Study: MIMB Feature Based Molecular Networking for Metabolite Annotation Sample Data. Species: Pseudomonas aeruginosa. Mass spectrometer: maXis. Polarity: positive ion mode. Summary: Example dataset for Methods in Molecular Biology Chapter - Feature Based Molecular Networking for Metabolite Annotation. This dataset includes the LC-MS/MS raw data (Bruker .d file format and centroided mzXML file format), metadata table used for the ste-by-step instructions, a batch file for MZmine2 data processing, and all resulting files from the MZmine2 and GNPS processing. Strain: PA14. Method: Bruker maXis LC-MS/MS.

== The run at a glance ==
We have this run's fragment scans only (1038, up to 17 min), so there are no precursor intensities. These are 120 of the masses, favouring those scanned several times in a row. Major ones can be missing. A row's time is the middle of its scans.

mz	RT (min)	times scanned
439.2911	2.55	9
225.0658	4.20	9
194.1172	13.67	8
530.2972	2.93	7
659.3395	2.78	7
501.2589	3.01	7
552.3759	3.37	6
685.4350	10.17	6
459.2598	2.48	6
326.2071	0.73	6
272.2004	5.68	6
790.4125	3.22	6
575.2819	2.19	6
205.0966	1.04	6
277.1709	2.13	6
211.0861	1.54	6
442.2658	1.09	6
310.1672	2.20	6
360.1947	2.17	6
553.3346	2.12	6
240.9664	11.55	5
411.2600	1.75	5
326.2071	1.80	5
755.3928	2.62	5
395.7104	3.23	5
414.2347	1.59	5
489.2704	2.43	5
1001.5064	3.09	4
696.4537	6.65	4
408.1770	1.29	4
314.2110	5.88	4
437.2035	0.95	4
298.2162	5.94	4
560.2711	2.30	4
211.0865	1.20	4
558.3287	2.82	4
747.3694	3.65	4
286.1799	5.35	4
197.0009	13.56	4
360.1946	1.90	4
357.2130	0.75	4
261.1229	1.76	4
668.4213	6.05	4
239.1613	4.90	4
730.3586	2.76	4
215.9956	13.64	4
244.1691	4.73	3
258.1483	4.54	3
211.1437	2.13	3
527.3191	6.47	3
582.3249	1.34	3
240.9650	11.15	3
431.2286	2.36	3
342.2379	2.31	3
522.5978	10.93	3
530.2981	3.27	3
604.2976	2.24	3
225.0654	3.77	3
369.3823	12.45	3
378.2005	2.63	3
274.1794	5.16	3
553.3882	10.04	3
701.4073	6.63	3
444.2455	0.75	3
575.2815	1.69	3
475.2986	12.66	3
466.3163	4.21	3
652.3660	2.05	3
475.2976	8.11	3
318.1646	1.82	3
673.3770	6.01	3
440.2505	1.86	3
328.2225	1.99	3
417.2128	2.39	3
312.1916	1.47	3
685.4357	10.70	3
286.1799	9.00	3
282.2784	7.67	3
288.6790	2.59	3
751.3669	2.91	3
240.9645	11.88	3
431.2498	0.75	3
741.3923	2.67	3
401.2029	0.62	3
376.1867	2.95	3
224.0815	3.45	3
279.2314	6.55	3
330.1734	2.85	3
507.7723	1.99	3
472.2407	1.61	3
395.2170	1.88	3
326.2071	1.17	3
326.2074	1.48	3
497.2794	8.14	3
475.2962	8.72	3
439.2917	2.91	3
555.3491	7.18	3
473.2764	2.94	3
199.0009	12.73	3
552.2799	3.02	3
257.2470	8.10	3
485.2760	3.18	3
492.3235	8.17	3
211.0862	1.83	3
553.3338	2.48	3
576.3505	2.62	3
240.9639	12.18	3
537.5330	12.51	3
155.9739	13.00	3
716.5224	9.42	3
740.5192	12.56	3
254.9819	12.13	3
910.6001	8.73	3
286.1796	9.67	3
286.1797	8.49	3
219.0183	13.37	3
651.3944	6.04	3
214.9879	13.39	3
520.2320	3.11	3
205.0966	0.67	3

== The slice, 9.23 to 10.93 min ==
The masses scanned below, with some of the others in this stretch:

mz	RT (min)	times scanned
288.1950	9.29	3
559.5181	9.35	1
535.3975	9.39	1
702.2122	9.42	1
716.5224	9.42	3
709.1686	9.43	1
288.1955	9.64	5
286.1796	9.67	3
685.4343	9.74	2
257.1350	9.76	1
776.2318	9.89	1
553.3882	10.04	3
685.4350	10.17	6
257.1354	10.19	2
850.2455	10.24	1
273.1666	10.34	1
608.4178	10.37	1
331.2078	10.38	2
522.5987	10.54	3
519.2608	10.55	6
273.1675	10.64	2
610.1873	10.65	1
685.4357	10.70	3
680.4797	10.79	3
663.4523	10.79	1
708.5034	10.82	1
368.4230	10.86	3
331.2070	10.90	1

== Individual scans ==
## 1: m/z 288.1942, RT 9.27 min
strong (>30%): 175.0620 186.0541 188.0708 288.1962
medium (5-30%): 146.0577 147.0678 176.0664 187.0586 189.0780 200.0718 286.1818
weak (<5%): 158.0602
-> Composition C18H26NO2+; not identified further. Likely class: Quinolines and derivatives.
Annotated peaks:
288.1962 C18H26NO2+ (precursor)
188.0708 C11H10NO2+
175.0620 C10H9NO2+•
158.0602 C10H8NO+
147.0678 C9H9NO+•

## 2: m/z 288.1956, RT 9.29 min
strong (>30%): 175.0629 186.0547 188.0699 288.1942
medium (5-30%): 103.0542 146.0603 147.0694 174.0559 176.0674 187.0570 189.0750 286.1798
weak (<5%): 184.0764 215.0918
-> Composition C18H26NO2+; not identified further. Likely class: Quinolines and derivatives.
Annotated peaks:
288.1942 C18H26NO2+ (precursor)
188.0699 C11H10NO2+
175.0629 C10H9NO2+•
174.0559 C10H8NO2+
146.0603 C9H8NO+
103.0542 C8H7+

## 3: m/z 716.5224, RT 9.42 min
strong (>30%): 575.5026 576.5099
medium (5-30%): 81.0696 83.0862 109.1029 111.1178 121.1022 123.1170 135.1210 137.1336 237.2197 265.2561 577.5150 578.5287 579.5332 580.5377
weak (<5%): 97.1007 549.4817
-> Level 3: PE 34:2 | C39H74NO8P | [M+H]+. Sum composition; the individual chains are not resolved.
Annotated peaks:
579.5332 C37H71O4+
576.5099 C33H71NO4P+
575.5026 C37H67O4+
123.1170 C9H15+
111.1178 C8H15+
97.1007 C7H13+
83.0862 C6H11+
81.0696 C6H9+

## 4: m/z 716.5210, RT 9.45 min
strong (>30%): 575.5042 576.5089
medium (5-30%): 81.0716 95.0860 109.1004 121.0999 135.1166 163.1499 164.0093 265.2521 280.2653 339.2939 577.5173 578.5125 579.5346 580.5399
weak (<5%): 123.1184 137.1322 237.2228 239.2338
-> PE 34:2, C39H74NO8P, [M+H]+; phosphatidylethanolamine by its class-specific fragments.
Annotated peaks:
579.5346 C37H71O4+
577.5173 C37H69O4+
575.5042 C37H67O4+
265.2521 C18H33O+
137.1322 C10H17+
135.1166 C10H15+
109.1004 C8H13+
95.0860 C7H11+

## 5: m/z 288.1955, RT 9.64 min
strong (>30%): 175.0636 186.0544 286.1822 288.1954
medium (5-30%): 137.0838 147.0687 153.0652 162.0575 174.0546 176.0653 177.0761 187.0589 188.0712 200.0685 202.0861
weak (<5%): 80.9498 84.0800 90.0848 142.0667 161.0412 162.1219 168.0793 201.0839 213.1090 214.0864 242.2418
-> Composition C18H26NO2+; not identified further. Likely class: Quinolines and derivatives.
Annotated peaks:
288.1954 C18H26NO2+ (precursor)
202.0861 C12H12NO2+ loss of C6H14
188.0712 C11H10NO2+
175.0636 C10H9NO2+•
174.0546 C10H8NO2+
147.0687 C9H9NO+•
84.0800 C5H10N+

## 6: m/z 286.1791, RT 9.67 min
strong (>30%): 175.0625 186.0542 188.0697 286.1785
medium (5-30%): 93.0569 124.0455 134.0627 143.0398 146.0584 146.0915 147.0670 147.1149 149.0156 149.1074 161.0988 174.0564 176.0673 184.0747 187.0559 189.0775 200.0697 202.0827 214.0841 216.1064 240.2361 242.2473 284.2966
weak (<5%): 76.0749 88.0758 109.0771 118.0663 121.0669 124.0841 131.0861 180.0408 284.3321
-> Ion C18H24NO2+, likely [M+H]+ of C18H23NO2; structure open. Likely class: Quinolines and derivatives.
Structure candidates for C18H23NO2 [M+H]+, most likely first:
1-hydroxy-2-(non-1-en-1-yl)quinolin-4-one, CCCCCCCC=Cc1cc(=O)c2ccccc2n1O (0.31)
1-hydroxy-2-[(E)-non-2-enyl]quinolin-4-one, CCCCCCC=CCc1cc(=O)c2ccccc2n1O (0.04)
something else (0.65)
Annotated peaks:
286.1785 C18H24NO2+ (precursor)
200.0697 C12H10NO2+ loss of C6H14
189.0775 C11H11NO2+•
188.0697 C11H10NO2+ loss of C7H14
186.0542 C11H8NO2+
184.0747 C12H10NO+
175.0625 C10H9NO2+•
147.0670 C9H9NO+•
131.0861 C10H11+
88.0758 C4H10NO+
76.0749 C3H10NO+

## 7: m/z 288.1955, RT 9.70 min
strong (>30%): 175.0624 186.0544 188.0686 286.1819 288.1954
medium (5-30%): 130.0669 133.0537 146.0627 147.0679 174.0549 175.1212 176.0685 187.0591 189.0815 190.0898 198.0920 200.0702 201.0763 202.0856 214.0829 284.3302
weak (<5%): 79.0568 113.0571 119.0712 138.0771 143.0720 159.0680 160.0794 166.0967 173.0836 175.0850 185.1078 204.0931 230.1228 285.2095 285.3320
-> Composition C18H26NO2+; not identified further. A better scan would help confirm this.

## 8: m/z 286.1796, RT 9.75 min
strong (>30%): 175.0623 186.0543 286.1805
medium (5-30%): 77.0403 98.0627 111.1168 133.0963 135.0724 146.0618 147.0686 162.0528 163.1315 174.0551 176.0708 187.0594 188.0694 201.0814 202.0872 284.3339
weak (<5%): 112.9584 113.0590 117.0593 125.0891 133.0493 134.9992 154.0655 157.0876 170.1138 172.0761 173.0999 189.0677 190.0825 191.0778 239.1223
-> Ion C18H24NO2+, likely [M+H]+ of C18H23NO2; structure open. Likely class: Quinolines and derivatives.
Structure candidates for C18H23NO2 [M+H]+, most likely first:
1-hydroxy-2-(non-1-en-1-yl)quinolin-4-one, CCCCCCCC=Cc1cc(=O)c2ccccc2n1O (0.21)
something else (0.79)
Annotated peaks:
286.1805 C18H24NO2+ (precursor)
202.0872 C12H12NO2+ loss of C6H12
186.0543 C11H8NO2+
176.0708 C10H10NO2+
175.0623 C10H9NO2+•
174.0551 C10H8NO2+
172.0761 C11H10NO+
154.0655 C11H8N+
147.0686 C9H9NO+•
113.0590 C6H9O2+
111.1168 C8H15+

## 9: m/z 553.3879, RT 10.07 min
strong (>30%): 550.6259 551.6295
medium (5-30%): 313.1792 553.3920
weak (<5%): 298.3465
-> Ion formula probably C30H58NaO5S+. A better scan would help confirm this. Much of the strong signal is not assigned to this ion.

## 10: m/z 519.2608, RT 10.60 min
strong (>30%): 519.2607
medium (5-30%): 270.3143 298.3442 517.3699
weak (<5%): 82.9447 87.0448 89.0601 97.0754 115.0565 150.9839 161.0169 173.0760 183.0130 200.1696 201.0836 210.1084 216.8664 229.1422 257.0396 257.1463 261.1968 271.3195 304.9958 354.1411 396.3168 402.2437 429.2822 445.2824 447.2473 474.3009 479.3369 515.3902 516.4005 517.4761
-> Low-mass fragments fit 97.0754 C5H9N2+, 89.0601 C4H9O2+, 87.0448 C4H7O2+. No confident formula. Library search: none.

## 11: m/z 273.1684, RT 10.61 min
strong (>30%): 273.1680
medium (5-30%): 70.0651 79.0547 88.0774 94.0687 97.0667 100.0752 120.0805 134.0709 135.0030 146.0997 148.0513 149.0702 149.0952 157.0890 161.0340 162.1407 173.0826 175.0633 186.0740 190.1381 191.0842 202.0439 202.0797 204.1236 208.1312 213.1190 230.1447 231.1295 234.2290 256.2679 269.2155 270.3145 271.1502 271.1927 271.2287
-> Low-mass fragments fit 134.0709 C7H8N3+, 120.0805 C8H10N+, 79.0547 C6H7+, 70.0651 C4H8N+. No confident formula. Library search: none.

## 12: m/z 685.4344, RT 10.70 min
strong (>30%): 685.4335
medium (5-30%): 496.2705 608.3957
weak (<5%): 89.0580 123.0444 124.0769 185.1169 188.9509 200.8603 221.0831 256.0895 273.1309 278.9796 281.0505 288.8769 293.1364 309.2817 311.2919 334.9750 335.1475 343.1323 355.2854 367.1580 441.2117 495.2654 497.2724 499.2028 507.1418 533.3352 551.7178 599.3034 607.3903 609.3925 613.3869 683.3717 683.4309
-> Ion formula probably C42H63NaO4P+. Another ion of the same compound would help confirm this.

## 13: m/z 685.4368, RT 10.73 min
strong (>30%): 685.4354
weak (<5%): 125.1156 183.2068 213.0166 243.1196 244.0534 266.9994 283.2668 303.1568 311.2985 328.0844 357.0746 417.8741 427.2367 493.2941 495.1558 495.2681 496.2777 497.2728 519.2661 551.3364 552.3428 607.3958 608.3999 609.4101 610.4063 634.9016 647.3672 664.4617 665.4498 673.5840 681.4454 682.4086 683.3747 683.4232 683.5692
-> Ion formula probably C42H63NaO4P+. Another ion of the same compound would help confirm this.

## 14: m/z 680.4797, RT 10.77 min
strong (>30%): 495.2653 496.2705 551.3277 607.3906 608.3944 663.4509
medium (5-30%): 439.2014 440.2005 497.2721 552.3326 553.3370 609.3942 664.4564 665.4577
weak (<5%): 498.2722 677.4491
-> Likely Tris(2,4-di-tert-butylphenyl)phosphate, CC(C)(C)c1ccc(OP(=O)(Oc2ccc(C(C)(C)C)cc2C(C)(C)C)Oc2ccc(C(C)(C)C)cc2C(C)(C)C)c(C(C)(C)C)c1 (C42H63O4P, [M+NH4]+). Likely class: Organic phosphoric acids and derivatives.
Structure candidates for C42H63O4P [M+NH4]+, most likely first:
Tris(2,4-di-tert-butylphenyl)phosphate, CC(C)(C)c1ccc(OP(=O)(Oc2ccc(C(C)(C)C)cc2C(C)(C)C)Oc2ccc(C(C)(C)C)cc2C(C)(C)C)c(C(C)(C)C)c1 (0.80)
something else (0.20)
Annotated peaks:
663.4509 C42H64O4P+ loss of NH3
607.3906 C38H56O4P+ loss of C4H11N
551.3277 C34H48O4P+
495.2653 C30H40O4P+
440.2005 C25H31NO4P+
439.2014 C26H32O4P+

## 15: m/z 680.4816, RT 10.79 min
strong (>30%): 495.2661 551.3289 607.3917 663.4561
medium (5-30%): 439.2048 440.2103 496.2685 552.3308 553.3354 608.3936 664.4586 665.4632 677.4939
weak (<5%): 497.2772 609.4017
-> Likely Tris(2,4-di-tert-butylphenyl)phosphate, CC(C)(C)c1ccc(OP(=O)(Oc2ccc(C(C)(C)C)cc2C(C)(C)C)Oc2ccc(C(C)(C)C)cc2C(C)(C)C)c(C(C)(C)C)c1 (C42H63O4P, [M+NH4]+). Likely class: Organic phosphoric acids and derivatives.
Structure candidates for C42H63O4P [M+NH4]+, most likely first:
Tris(2,4-di-tert-butylphenyl)phosphate, CC(C)(C)c1ccc(OP(=O)(Oc2ccc(C(C)(C)C)cc2C(C)(C)C)Oc2ccc(C(C)(C)C)cc2C(C)(C)C)c(C(C)(C)C)c1 (0.80)
something else (0.20)
Annotated peaks:
663.4561 C42H64O4P+ loss of NH3
607.3917 C38H56O4P+ loss of C4H11N
551.3289 C34H48O4P+
495.2661 C30H40O4P+
439.2048 C26H32O4P+

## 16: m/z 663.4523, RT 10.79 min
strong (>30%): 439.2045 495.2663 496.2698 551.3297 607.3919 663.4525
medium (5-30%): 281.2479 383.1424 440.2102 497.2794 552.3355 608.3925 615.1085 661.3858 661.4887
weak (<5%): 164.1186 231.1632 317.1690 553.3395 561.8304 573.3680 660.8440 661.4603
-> Elutes with scan 14, and the two masses fit one molecule, C42H63O4P, as [M+NH4]+ there and [M+H]+ here. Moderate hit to Tris(2,4-di-tert-butylphenyl)phosphate, CC(C)(C)c1ccc(OP(=O)(Oc2ccc(C(C)(C)C)cc2C(C)(C)C)Oc2ccc(C(C)(C)C)cc2C(C)(C)C)c(C(C)(C)C)c1; C42H63O4P as [M+H]+. The formula is firmer than the structure. Belongs to Organic acids and derivatives / Organic phosphoric acids and derivatives.
Annotated peaks:
663.4525 C42H64O4P+ (precursor)
607.3919 C38H56O4P+ loss of C4H8
551.3297 C34H48O4P+
495.2663 C30H40O4P+
440.2102 C26H33O4P+•
439.2045 C26H32O4P+
383.1424 C22H24O4P+

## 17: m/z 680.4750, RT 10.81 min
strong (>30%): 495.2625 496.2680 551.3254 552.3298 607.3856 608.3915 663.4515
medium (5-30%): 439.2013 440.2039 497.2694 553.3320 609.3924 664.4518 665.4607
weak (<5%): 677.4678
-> Ion formula probably C42H67NO4P+.

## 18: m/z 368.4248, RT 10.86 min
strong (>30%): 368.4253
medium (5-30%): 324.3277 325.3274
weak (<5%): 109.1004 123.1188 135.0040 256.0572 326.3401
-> Ion formula probably C25H54N+.

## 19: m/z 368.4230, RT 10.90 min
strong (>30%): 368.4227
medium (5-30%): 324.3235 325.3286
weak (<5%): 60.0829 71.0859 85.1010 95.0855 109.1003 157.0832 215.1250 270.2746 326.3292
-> Low-mass fragments fit 109.1003 C8H13+, 95.0855 C7H11+, 85.1010 C6H13+, 71.0859 C5H11+. No confident formula. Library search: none.

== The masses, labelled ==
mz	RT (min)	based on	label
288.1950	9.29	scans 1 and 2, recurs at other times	C18H26NO2+ (perhaps background, or a peak's tail)
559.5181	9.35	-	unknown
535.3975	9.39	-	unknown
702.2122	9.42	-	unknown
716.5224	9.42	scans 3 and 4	PE 34:2, C39H74NO8P [M+H]+
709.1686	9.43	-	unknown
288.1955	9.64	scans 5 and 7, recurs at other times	C18H26NO2+ (perhaps background, or a peak's tail)
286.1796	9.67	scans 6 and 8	probably C18H23NO2 [M+H]+
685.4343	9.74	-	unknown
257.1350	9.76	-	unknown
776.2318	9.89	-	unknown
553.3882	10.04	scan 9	tentatively C30H58NaO5S+ (the spectrum may be mixed)
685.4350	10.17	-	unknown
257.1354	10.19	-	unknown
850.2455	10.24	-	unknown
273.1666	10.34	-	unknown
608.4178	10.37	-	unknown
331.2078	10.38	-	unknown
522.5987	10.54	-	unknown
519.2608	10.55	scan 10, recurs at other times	unknown (perhaps background, or a peak's tail)
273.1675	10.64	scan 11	unknown
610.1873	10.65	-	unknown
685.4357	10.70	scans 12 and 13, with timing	probably [M+Na]+ of the molecule that gives 680.4797 (likely Tris(2,4-di-tert-butylphenyl)phosphate), usually a lab contaminant
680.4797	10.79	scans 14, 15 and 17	likely Tris(2,4-di-tert-butylphenyl)phosphate, C42H63O4P [M+NH4]+, usually a lab contaminant
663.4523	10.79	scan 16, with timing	probably [M+H]+ of the molecule that gives 680.4797 (likely Tris(2,4-di-tert-butylphenyl)phosphate), usually a lab contaminant
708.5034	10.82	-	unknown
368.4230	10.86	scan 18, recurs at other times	tentatively C25H54N+ (perhaps background, or a peak's tail)
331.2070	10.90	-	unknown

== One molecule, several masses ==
- At 10.79 min, 3 masses probably come from one molecule, likely Tris(2,4-di-tert-butylphenyl)phosphate (C42H63O4P), usually a lab contaminant: 680.4797 [M+NH4]+, 663.4523 [M+H]+ and 685.4357 [M+Na]+.